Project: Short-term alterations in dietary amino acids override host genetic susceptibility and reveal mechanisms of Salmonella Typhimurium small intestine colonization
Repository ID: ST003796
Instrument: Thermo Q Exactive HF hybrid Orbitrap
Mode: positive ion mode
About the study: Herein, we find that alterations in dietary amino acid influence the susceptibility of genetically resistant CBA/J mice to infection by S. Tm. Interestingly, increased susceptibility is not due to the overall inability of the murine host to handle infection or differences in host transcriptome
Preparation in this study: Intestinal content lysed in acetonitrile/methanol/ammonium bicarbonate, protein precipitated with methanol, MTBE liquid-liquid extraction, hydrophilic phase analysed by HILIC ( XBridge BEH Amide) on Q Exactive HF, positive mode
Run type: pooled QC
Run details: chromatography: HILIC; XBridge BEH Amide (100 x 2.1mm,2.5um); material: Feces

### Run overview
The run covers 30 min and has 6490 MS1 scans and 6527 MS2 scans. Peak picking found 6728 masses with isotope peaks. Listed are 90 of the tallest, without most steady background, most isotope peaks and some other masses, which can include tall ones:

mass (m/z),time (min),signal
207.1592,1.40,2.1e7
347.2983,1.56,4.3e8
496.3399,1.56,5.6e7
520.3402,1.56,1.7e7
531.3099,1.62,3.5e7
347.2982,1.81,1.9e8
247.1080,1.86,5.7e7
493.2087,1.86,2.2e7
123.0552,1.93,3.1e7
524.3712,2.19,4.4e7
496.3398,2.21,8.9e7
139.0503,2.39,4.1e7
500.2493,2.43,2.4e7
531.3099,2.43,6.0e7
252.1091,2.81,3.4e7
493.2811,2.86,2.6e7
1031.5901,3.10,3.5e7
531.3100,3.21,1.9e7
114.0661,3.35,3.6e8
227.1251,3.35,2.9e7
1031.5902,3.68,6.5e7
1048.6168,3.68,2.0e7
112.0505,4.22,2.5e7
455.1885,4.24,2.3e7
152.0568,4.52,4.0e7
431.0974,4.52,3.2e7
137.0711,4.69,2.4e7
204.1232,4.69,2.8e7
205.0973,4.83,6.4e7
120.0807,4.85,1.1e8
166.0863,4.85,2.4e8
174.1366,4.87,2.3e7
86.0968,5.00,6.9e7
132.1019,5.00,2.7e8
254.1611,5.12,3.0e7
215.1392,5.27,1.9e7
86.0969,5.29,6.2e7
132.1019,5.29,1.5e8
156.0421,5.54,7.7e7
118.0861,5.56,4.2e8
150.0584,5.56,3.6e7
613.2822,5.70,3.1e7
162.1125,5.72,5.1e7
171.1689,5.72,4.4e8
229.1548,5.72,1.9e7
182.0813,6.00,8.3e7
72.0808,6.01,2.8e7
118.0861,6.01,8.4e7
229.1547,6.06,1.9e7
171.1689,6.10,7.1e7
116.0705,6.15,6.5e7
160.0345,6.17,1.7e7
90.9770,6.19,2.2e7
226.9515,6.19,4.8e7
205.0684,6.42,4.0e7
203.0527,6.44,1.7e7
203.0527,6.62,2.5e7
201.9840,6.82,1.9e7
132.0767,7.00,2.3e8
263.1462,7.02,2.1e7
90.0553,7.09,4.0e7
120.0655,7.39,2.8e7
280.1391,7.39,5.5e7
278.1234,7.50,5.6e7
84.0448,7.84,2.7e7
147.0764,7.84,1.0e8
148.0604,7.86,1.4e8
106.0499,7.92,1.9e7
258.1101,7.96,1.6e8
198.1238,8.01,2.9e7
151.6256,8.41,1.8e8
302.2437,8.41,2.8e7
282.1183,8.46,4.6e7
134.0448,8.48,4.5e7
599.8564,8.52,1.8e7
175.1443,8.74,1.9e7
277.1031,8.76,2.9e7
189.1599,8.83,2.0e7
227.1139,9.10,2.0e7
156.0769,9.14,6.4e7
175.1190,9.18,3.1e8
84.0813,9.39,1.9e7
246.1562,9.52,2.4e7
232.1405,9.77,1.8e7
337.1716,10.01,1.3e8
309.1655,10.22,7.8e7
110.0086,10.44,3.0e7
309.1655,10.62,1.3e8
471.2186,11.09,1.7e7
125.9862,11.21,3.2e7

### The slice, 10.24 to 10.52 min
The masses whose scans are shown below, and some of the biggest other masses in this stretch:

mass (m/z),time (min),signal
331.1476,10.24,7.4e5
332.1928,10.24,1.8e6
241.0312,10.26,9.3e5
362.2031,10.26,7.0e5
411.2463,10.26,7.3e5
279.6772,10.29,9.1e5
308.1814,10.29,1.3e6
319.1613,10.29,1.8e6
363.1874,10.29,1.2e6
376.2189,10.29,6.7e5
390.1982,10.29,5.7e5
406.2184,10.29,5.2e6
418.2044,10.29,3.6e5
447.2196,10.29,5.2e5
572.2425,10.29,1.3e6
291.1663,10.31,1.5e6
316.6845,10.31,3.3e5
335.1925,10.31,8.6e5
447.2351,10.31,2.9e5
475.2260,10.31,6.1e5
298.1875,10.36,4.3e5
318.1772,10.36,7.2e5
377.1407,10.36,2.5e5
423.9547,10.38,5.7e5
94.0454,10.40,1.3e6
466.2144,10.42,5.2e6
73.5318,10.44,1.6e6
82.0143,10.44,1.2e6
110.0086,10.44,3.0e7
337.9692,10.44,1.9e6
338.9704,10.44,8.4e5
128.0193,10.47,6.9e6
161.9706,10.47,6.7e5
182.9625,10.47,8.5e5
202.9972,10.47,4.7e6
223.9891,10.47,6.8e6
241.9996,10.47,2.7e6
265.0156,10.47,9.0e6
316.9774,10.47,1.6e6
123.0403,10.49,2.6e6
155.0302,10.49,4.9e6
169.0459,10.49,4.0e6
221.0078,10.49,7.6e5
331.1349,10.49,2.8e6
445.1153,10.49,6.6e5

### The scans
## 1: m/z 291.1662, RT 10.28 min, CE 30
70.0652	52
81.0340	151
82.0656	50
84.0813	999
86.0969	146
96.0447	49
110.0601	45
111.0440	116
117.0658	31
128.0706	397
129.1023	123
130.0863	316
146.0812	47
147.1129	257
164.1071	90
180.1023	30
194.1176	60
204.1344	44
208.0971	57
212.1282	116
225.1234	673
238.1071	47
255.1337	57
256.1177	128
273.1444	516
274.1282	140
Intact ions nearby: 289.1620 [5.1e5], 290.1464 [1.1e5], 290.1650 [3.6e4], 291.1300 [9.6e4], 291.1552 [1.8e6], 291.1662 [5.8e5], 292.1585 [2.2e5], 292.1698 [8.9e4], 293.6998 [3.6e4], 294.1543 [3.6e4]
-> Fragments with one fitting formula: 164.1071 C10H14NO+, 147.1129 C6H15N2O2+, 130.0863 C6H12NO2+, 129.1023 C6H13N2O+, 128.0706 C6H10NO2+, 111.0440 C6H7O2+, 86.0969 C5H12N+, 84.0813 C5H10N+, 82.0656 C5H8N+, 81.0340 C5H5O+, 70.0652 C4H8N+. Possible markers: 84.0813 (lysine or pipecolate immonium). The spectrum may be mixed.

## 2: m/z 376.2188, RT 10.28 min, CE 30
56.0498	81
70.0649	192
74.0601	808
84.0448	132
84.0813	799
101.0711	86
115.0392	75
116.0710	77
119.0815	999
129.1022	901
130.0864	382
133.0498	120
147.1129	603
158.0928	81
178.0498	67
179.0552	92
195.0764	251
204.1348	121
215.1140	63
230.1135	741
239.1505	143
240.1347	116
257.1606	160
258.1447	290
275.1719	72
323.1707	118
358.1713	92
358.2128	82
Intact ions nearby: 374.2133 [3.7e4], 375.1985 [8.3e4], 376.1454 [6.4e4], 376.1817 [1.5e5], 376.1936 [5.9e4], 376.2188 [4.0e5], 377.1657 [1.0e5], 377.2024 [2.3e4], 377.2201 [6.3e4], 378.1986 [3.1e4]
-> Tentative formulas, best first: C15H30N5O6+ 0.82. Top candidate: [M+H]+ of C15H29N5O6. Under C15H30N5O6+: peaks explained: 275.1719 C11H23N4O4+, 258.1447 C11H20N3O4+, 257.1606 C11H21N4O3+, 240.1347 C11H18N3O3+, 239.1505 C11H19N4O2+, 230.1135 C9H16N3O4+, 215.1140 C8H15N4O3+, 204.1348 C8H18N3O3+, 195.0764 C9H11N2O3+, 179.0552 C6H11O6+, 178.0498 C9H8NO3+, 158.0928 C6H12N3O2+, 147.1129 C6H15N2O2+, 133.0498 C5H9O4+, 130.0864 C6H12NO2+, 129.1022 C6H13N2O+, 119.0815 C4H11N2O2+, 116.0710 C5H10NO2+, 115.0392 C5H7O3+, 101.0711 C4H9N2O+, 84.0813 C5H10N+, 84.0448 C4H6NO+, 74.0601 C3H8NO+, 70.0649 C4H8N+, 56.0498 C3H6N+.

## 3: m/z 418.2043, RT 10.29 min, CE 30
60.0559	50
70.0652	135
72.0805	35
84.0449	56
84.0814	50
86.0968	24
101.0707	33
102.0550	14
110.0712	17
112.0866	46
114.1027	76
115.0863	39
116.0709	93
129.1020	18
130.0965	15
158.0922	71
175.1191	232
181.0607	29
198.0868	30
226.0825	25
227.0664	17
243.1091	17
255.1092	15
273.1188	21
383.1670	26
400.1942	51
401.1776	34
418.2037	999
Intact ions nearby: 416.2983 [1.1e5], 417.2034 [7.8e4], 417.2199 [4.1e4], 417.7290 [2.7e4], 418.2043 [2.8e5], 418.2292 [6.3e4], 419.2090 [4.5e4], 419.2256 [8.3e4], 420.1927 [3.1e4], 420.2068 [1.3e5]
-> C15H28N7O7+; most likely C15H27N7O7 as [M+H]+. No structure assigned. Confidence 1.00. Likely class: Polypeptides.
Ranked candidates for C15H27N7O7 [M+H]+: glutaminylaspartylarginine, NC(=O)CCC(N)C(=O)NC(CC(=O)O)C(=O)NC(CCCN=C(N)N)C(=O)O: 49% | other: 51%
Annotated peaks: m/z 418.2037 C15H28N7O7+ (precursor) | m/z 401.1776 C15H25N6O7+ (loss of NH3) | m/z 400.1942 C15H26N7O6+ (loss of H2O) | m/z 383.1670 C15H23N6O6+ (loss of H2O + NH3) | m/z 273.1188 C10H17N4O5+ | m/z 255.1092 C10H15N4O4+ | m/z 243.1091 C9H15N4O4+ | m/z 227.0664 C9H11N2O5+ | m/z 226.0825 C9H12N3O4+ | m/z 198.0868 C8H12N3O3+ | m/z 181.0607 C8H9N2O3+ | m/z 175.1191 C6H15N4O2+ | m/z 158.0922 C6H12N3O2+ | m/z 129.1020 C6H13N2O+ | m/z 116.0709 C5H10NO2+ | m/z 115.0863 C5H11N2O+ | m/z 114.1027 C5H12N3+ | m/z 112.0866 C5H10N3+ | m/z 110.0712 C5H8N3+ | m/z 102.0550 C4H8NO2+ | m/z 101.0707 C4H9N2O+ | m/z 86.0968 C5H12N+ | m/z 84.0814 C5H10N+ | m/z 84.0449 C4H6NO+ | m/z 72.0805 C4H10N+ | m/z 70.0652 C4H8N+

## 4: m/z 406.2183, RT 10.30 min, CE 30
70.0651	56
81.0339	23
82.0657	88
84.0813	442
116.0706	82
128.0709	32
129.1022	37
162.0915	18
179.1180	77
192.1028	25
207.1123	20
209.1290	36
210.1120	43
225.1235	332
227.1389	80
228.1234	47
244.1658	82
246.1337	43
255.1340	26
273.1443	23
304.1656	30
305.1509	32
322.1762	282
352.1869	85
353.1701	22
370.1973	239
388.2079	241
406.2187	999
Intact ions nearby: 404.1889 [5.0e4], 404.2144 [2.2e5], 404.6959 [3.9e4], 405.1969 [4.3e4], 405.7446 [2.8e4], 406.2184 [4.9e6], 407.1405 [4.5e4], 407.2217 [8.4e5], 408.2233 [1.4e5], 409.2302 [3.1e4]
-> C17H32N3O8+; most likely C17H31N3O8 as [M+H]+. No structure assigned. Confidence 0.98. Likely class: Carboxylic acids and derivatives.
Ranked candidates for C17H31N3O8 [M+H]+: NC(CCCCNCC(=O)C(O)C(O)C(O)CO)C(=O)N1CCCC1C(=O)O (in silico): 8% | NCCCCC(NCC(=O)C(O)C(O)C(O)CO)C(=O)N1CCCC1C(=O)O (in silico): 4% | NC(CCCCNCC1(O)OC(CO)C(O)C1O)C(=O)N1CCCC1C(=O)O (in silico): 3% | other: 85%
Annotated peaks: m/z 406.2187 C17H32N3O8+ (precursor) | m/z 388.2079 C17H30N3O7+ (loss of H2O) | m/z 370.1973 C17H28N3O6+ (loss of 2 H2O) | m/z 353.1701 C17H25N2O6+ (loss of 2 H2O + NH3) | m/z 352.1869 C17H26N3O5+ (loss of 3 H2O) | m/z 322.1762 C16H24N3O4+ | m/z 304.1656 C16H22N3O3+ | m/z 273.1443 C12H21N2O5+ | m/z 255.1340 C12H19N2O4+ | m/z 246.1337 C11H20NO5+ | m/z 244.1658 C11H22N3O3+ | m/z 228.1234 C11H18NO4+ | m/z 227.1389 C11H19N2O3+ | m/z 225.1235 C11H17N2O3+ | m/z 210.1120 C11H16NO3+ | m/z 209.1290 C11H17N2O2+ | m/z 207.1123 C11H15N2O2+ | m/z 192.1028 C11H14NO2+ | m/z 179.1180 C10H15N2O+ | m/z 162.0915 C10H12NO+ | m/z 129.1022 C6H13N2O+ | m/z 128.0709 C6H10NO2+ | m/z 116.0706 C5H10NO2+ | m/z 84.0813 C5H10N+ | m/z 82.0657 C5H8N+ | m/z 81.0339 C5H5O+ | m/z 70.0651 C4H8N+

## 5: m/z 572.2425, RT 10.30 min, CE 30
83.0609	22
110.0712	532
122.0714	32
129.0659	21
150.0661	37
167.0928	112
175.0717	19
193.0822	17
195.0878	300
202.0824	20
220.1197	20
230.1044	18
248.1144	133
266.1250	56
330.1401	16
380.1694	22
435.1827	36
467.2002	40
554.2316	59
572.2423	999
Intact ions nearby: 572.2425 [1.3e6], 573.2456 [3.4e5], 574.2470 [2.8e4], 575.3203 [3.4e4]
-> Tentative formulas, best first: C27H32F2N7O5+ 0.77; C20H38N5O14+ 0.23. Top candidate: [M+H]+ of C27H31F2N7O5. Under C27H32F2N7O5+: fragments: 554.2316 C27H30F2N7O4+, 467.2002 C24H25F2N6O2+, 435.1827 C24H24FN4O3+, 380.1694 C21H20F2N5+, 266.1250 C11H16N5O3+, 248.1144 C11H14N5O2+, 195.0878 C8H11N4O2+, 167.0928 C7H11N4O+, 150.0661 C7H8N3O+, 122.0714 C6H8N3+, 110.0712 C5H8N3+, 83.0609 C4H7N2+. Losses from the precursor: H2O to 554.2316.

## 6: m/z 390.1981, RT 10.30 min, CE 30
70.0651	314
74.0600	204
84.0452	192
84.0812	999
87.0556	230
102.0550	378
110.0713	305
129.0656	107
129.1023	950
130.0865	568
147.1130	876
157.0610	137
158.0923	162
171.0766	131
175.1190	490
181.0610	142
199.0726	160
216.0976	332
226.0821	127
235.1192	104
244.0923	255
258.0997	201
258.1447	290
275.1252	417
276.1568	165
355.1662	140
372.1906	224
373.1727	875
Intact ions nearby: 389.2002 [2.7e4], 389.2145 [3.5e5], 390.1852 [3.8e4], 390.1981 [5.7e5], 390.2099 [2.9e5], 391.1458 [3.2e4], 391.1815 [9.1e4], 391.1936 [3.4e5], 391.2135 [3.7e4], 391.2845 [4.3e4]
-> Tentative formulas, best first: C15H28N5O7+ 0.84. Top candidate: [M+H]+ of C15H27N5O7. Under C15H28N5O7+: assigned ions: 373.1727 C15H25N4O7+, 258.1447 C11H20N3O4+, 244.0923 C9H14N3O5+, 226.0821 C9H12N3O4+, 216.0976 C8H14N3O4+, 181.0610 C8H9N2O3+, 175.1190 C6H15N4O2+, 171.0766 C7H11N2O3+, 158.0923 C6H12N3O2+, 157.0610 C6H9N2O3+, 147.1130 C6H15N2O2+, 130.0865 C6H12NO2+, 129.1023 C6H13N2O+, 129.0656 C5H9N2O2+, 110.0713 C5H8N3+, 102.0550 C4H8NO2+, 87.0556 C3H7N2O+, 84.0812 C5H10N+, 84.0452 C4H6NO+, 74.0600 C3H8NO+, 70.0651 C4H8N+. Losses from the precursor: NH3 to 373.1727.

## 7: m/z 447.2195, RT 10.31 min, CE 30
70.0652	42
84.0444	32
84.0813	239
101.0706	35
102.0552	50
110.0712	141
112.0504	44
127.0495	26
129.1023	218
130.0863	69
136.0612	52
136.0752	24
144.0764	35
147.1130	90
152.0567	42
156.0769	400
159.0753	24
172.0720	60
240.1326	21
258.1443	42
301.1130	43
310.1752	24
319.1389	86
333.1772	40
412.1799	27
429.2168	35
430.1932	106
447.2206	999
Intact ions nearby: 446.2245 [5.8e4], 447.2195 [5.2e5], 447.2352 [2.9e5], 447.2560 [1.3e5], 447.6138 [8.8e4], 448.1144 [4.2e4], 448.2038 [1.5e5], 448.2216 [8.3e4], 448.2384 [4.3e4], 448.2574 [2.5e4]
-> Tentative formulas, best first: C17H31N6O8+ 0.48. Losses from the precursor: NH3 to 430.1932. Fragments with one fitting formula: 172.0720 C6H10N3O3+, 156.0769 C6H10N3O2+, 147.1130 C6H15N2O2+, 144.0764 C5H10N3O2+, 130.0863 C6H12NO2+, 129.1023 C6H13N2O+, 112.0504 C4H6N3O+, 110.0712 C5H8N3+, 102.0552 C4H8NO2+, 101.0706 C4H9N2O+, 84.0813 C5H10N+, 84.0444 C4H6NO+, 70.0652 C4H8N+. Possible markers: 110.0712 (histidine immonium), 84.0813 (lysine or pipecolate immonium).

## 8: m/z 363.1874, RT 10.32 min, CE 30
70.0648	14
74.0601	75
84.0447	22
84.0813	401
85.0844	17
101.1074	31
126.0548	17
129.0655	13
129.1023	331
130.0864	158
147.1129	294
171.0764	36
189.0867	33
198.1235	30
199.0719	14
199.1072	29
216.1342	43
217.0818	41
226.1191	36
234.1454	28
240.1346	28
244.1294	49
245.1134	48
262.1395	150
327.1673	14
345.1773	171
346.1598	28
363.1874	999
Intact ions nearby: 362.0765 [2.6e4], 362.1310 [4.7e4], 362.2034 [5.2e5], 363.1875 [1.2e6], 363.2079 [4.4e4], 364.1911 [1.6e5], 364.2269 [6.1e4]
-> [M+H]+ of C14H26N4O7; a weak lead is Thr-Asp-Lys, CC(O)C(N)C(=O)NC(CC(=O)O)C(=O)NC(CCCCN)C(=O)O or something close to it. Confidence 0.50. Likely class: Polypeptides.
Ranked candidates for C14H26N4O7 [M+H]+: Thr-Asp-Lys, CC(O)C(N)C(=O)NC(CC(=O)O)C(=O)NC(CCCCN)C(=O)O: 29% | other: 71%
Annotated peaks: m/z 363.1874 C14H27N4O7+ (precursor) | m/z 345.1773 C14H25N4O6+ (loss of H2O) | m/z 262.1395 C10H20N3O5+ | m/z 245.1134 C10H17N2O5+ | m/z 244.1294 C10H18N3O4+ | m/z 240.1346 C11H18N3O3+ | m/z 234.1454 C9H20N3O4+ | m/z 226.1191 C10H16N3O3+ | m/z 217.0818 C8H13N2O5+ | m/z 216.1342 C9H18N3O3+ | m/z 199.1072 C9H15N2O3+ | m/z 198.1235 C9H16N3O2+ | m/z 189.0867 C7H13N2O4+ | m/z 171.0764 C7H11N2O3+ | m/z 147.1129 C6H15N2O2+ | m/z 130.0864 C6H12NO2+ | m/z 129.1023 C6H13N2O+ | m/z 126.0548 C6H8NO2+ | m/z 101.1074 C5H13N2+ | m/z 84.0813 C5H10N+ | m/z 84.0447 C4H6NO+ | m/z 74.0601 C3H8NO+

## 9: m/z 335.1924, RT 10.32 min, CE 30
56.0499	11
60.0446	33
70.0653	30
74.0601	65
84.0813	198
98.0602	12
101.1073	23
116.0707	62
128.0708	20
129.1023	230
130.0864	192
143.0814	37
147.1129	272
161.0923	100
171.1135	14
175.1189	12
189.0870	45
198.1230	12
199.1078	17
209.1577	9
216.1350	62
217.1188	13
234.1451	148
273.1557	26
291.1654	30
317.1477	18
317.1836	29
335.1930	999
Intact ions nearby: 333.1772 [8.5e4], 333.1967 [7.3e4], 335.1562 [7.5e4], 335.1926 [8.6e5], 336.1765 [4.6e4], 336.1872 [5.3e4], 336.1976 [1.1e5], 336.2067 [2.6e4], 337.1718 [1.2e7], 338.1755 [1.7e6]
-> [M+H]+ of C13H26N4O6; a weak lead is Thr-Ser-Lys, CC(O)C(N)C(=O)NC(CO)C(=O)NC(CCCCN)C(=O)O or something close to it. Confidence 0.52.
Ranked candidates for C13H26N4O6 [M+H]+: Thr-Ser-Lys, CC(O)C(N)C(=O)NC(CO)C(=O)NC(CCCCN)C(=O)O: 40% | other: 60%
Annotated peaks: m/z 335.1930 C13H27N4O6+ (precursor) | m/z 273.1557 C11H21N4O4+ (loss of C2H6O2) | m/z 234.1451 C9H20N3O4+ | m/z 217.1188 C9H17N2O4+ | m/z 216.1350 C9H18N3O3+ | m/z 199.1078 C9H15N2O3+ | m/z 198.1230 C9H16N3O2+ | m/z 189.0870 C7H13N2O4+ | m/z 175.1189 C6H15N4O2+ | m/z 171.1135 C8H15N2O2+ | m/z 161.0923 C6H13N2O3+ | m/z 147.1129 C6H15N2O2+ | m/z 143.0814 C6H11N2O2+ | m/z 130.0864 C6H12NO2+ | m/z 129.1023 C6H13N2O+ | m/z 128.0708 C6H10NO2+ | m/z 116.0707 C5H10NO2+ | m/z 101.1073 C5H13N2+ | m/z 98.0602 C5H8NO+ | m/z 84.0813 C5H10N+ | m/z 74.0601 C3H8NO+ | m/z 70.0653 C4H8N+ | m/z 60.0446 C2H6NO+ | m/z 56.0499 C3H6N+

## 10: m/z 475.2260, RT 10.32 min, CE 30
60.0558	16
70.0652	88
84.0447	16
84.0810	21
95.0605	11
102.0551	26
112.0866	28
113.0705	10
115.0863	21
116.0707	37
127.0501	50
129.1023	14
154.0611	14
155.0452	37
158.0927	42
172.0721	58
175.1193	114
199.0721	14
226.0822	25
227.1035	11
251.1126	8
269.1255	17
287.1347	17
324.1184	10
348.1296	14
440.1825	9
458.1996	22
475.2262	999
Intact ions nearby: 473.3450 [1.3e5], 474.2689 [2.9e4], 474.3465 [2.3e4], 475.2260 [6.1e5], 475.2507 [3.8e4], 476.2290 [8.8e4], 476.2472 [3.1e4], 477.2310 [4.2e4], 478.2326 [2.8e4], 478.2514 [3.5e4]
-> C17H31N8O8+; most likely C17H30N8O8 as [M+H]+. No structure assigned. Confidence 0.96.
Ranked candidates for C17H30N8O8 [M+H]+: N=C(N)NCCCC(NC(=O)C(CCC(=O)O)NC(=O)C(CC(N)=O)NC(=O)CN)C(=O)O (in silico): 12% | N=C(N)NCCCC(NC(=O)C(CCC(=O)O)NC(=O)CNC(=O)C(N)CC(N)=O)C(=O)O (in silico): 4% | other: 84%
Annotated peaks: m/z 475.2262 C17H31N8O8+ (precursor) | m/z 458.1996 C17H28N7O8+ (loss of NH3) | m/z 348.1296 C15H18N5O5+ | m/z 324.1184 C14H18N3O6+ | m/z 287.1347 C11H19N4O5+ | m/z 269.1255 C11H17N4O4+ | m/z 251.1126 C10H19O7+ | m/z 226.0822 C9H12N3O4+ | m/z 175.1193 C6H15N4O2+ | m/z 172.0721 C6H10N3O3+ | m/z 158.0927 C6H12N3O2+ | m/z 155.0452 C6H7N2O3+ | m/z 154.0611 C6H8N3O2+ | m/z 129.1023 C6H13N2O+ | m/z 127.0501 C5H7N2O2+ | m/z 116.0707 C5H10NO2+ | m/z 115.0863 C5H11N2O+ | m/z 113.0705 C5H9N2O+ | m/z 112.0866 C5H10N3+ | m/z 102.0551 C4H8NO2+ | m/z 95.0605 C5H7N2+ | m/z 84.0810 C5H10N+ | m/z 84.0447 C4H6NO+ | m/z 70.0652 C4H8N+

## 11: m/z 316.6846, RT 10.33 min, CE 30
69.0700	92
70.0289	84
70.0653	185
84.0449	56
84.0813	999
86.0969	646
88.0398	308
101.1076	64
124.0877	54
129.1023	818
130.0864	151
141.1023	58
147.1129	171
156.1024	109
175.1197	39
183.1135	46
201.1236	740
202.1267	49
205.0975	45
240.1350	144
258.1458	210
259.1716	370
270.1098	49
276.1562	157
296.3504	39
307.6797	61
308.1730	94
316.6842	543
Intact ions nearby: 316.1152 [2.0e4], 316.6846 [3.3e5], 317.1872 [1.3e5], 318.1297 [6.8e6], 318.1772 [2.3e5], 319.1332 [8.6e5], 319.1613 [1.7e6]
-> Fragments with one fitting formula: 101.1076 C5H13N2+, 88.0398 C3H6NO2+, 86.0969 C5H12N+, 84.0813 C5H10N+, 84.0449 C4H6NO+, 70.0653 C4H8N+, 70.0289 C3H4NO+, 69.0700 C5H9+. Possible markers: 86.0969 (leucine or isoleucine immonium), 84.0813 (lysine or pipecolate immonium), 70.0653 (proline immonium).

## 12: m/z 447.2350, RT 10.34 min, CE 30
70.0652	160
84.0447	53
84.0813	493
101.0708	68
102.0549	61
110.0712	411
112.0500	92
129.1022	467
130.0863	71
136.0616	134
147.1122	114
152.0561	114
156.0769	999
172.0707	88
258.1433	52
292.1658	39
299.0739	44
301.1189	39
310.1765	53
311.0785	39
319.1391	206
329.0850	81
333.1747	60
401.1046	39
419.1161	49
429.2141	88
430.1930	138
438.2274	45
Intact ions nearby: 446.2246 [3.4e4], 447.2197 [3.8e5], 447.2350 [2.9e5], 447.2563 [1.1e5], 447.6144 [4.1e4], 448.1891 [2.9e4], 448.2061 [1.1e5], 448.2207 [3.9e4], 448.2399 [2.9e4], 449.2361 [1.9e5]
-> Ion formula probably C21H31N6O5+. Confidence 0.58. The spectrum may be mixed.
Ranked candidates for C21H30N6O5 [M+H]+: NCCCCC(N)C(=O)NC(Cc1ccc(O)cc1)C(=O)NC(Cc1cnc[nH]1)C(=O)O: 39% | NCCCCC(NC(=O)C(N)Cc1ccc(O)cc1)C(=O)NC(Cc1cnc[nH]1)C(=O)O: 4% | other: 57%
Annotated peaks: m/z 310.1765 C15H24N3O4+ | m/z 156.0769 C6H10N3O2+ | m/z 147.1122 C6H15N2O2+ | m/z 136.0616 C5H6N5+ | m/z 130.0863 C6H12NO2+ | m/z 129.1022 C6H13N2O+ | m/z 112.0500 C4H6N3O+ | m/z 110.0712 C5H8N3+ | m/z 102.0549 C4H8NO2+ | m/z 101.0708 C4H9N2O+ | m/z 84.0813 C5H10N+ | m/z 84.0447 C4H6NO+ | m/z 70.0652 C4H8N+

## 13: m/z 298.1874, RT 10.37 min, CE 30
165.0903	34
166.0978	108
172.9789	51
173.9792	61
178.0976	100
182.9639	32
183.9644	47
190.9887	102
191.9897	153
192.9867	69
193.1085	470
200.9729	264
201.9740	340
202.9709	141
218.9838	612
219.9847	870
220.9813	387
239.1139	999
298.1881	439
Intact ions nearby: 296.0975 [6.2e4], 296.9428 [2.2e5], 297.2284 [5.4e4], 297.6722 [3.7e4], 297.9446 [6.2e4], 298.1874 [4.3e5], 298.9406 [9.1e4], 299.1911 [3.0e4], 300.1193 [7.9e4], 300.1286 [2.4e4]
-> Ion formula probably C13H24N5O3+. This spectrum alone may not be enough to confirm it. Much of the strong signal is not assigned to this ion.

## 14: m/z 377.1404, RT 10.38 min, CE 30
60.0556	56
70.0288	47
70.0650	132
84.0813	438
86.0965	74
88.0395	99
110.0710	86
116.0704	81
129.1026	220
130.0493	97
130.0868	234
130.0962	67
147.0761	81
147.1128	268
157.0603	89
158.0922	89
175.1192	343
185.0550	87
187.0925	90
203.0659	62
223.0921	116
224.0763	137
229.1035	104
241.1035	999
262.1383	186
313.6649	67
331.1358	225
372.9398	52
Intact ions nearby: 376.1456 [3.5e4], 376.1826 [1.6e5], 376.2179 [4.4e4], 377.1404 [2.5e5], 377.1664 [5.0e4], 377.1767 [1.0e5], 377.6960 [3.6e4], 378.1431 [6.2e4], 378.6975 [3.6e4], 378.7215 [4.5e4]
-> Losses from the precursor: CH2O2 to 331.1358. Fragments with one fitting formula: 158.0922 C6H12N3O2+, 147.1128 C6H15N2O2+, 147.0761 C5H11N2O3+, 130.0868 C6H12NO2+, 129.1026 C6H13N2O+, 116.0704 C5H10NO2+, 110.0710 C5H8N3+, 88.0395 C3H6NO2+, 86.0965 C5H12N+, 84.0813 C5H10N+, 70.0650 C4H8N+. Possible markers: 84.0813 (lysine or pipecolate immonium).

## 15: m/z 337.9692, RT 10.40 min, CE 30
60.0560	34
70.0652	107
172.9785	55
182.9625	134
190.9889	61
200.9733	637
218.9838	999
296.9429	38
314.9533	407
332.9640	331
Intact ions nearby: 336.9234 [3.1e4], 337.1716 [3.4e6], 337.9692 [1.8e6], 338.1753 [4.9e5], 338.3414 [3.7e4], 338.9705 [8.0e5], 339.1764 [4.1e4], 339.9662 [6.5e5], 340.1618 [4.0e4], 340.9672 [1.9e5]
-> Reads as inorganic or metal-containing ion. Confidence 0.80.

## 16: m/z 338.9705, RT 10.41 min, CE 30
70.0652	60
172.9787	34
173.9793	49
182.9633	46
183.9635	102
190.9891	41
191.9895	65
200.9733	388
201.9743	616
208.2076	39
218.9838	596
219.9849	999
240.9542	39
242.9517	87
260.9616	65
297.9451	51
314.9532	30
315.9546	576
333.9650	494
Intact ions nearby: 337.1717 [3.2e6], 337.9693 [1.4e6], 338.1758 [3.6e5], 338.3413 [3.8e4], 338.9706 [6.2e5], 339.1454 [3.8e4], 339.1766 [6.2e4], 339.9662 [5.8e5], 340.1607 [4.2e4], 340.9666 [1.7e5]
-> Reads as inorganic or metal-containing ion. Confidence 0.80.

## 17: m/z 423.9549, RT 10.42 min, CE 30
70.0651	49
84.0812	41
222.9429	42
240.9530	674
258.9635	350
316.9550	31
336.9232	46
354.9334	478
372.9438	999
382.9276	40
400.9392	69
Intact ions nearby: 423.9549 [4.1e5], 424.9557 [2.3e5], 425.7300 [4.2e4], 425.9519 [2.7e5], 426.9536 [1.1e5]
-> Reads as inorganic or metal-containing ion. Confidence 0.80.

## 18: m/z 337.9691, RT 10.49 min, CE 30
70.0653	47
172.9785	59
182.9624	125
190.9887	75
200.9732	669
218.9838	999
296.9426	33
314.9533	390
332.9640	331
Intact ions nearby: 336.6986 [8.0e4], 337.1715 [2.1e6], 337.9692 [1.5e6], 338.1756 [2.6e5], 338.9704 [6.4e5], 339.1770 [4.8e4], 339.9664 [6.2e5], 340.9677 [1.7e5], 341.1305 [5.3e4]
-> Reads as inorganic or metal-containing ion. This scan alone may not settle the call. Confidence 0.78.

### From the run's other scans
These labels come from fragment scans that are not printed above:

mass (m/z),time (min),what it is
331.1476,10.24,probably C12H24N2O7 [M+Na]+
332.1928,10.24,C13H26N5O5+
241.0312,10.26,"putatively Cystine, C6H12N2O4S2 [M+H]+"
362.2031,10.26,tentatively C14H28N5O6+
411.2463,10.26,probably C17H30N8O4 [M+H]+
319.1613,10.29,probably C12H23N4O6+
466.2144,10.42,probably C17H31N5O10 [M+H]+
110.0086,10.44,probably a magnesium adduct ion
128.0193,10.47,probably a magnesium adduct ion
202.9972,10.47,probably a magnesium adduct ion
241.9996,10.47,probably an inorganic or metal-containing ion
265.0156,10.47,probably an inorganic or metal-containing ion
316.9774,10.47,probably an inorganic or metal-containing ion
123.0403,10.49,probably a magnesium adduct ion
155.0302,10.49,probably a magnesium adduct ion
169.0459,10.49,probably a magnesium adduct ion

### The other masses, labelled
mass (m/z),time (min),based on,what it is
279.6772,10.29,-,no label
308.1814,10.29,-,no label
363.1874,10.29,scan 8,"tentatively Thr-Asp-Lys or an isomer, C14H26N4O7 [M+H]+"
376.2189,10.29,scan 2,no label
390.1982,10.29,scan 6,no label
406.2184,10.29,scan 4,probably C17H31N3O8 [M+H]+
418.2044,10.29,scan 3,probably C15H27N7O7 [M+H]+
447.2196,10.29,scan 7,no label
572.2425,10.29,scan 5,no label
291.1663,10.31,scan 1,no label
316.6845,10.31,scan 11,no label
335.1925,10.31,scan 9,"tentatively Thr-Ser-Lys or an isomer, C13H26N4O6 [M+H]+"
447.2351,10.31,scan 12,tentatively C21H31N6O5+ (the spectrum may be mixed)
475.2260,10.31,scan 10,probably C17H30N8O8 [M+H]+
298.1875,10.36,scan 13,tentatively C13H24N5O3+ (the spectrum may be mixed)
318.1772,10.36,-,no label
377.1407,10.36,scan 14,no label
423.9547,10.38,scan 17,probably an inorganic or metal-containing ion
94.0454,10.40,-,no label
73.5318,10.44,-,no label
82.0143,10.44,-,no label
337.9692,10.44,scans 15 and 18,probably an inorganic or metal-containing ion
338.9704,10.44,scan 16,probably an inorganic or metal-containing ion
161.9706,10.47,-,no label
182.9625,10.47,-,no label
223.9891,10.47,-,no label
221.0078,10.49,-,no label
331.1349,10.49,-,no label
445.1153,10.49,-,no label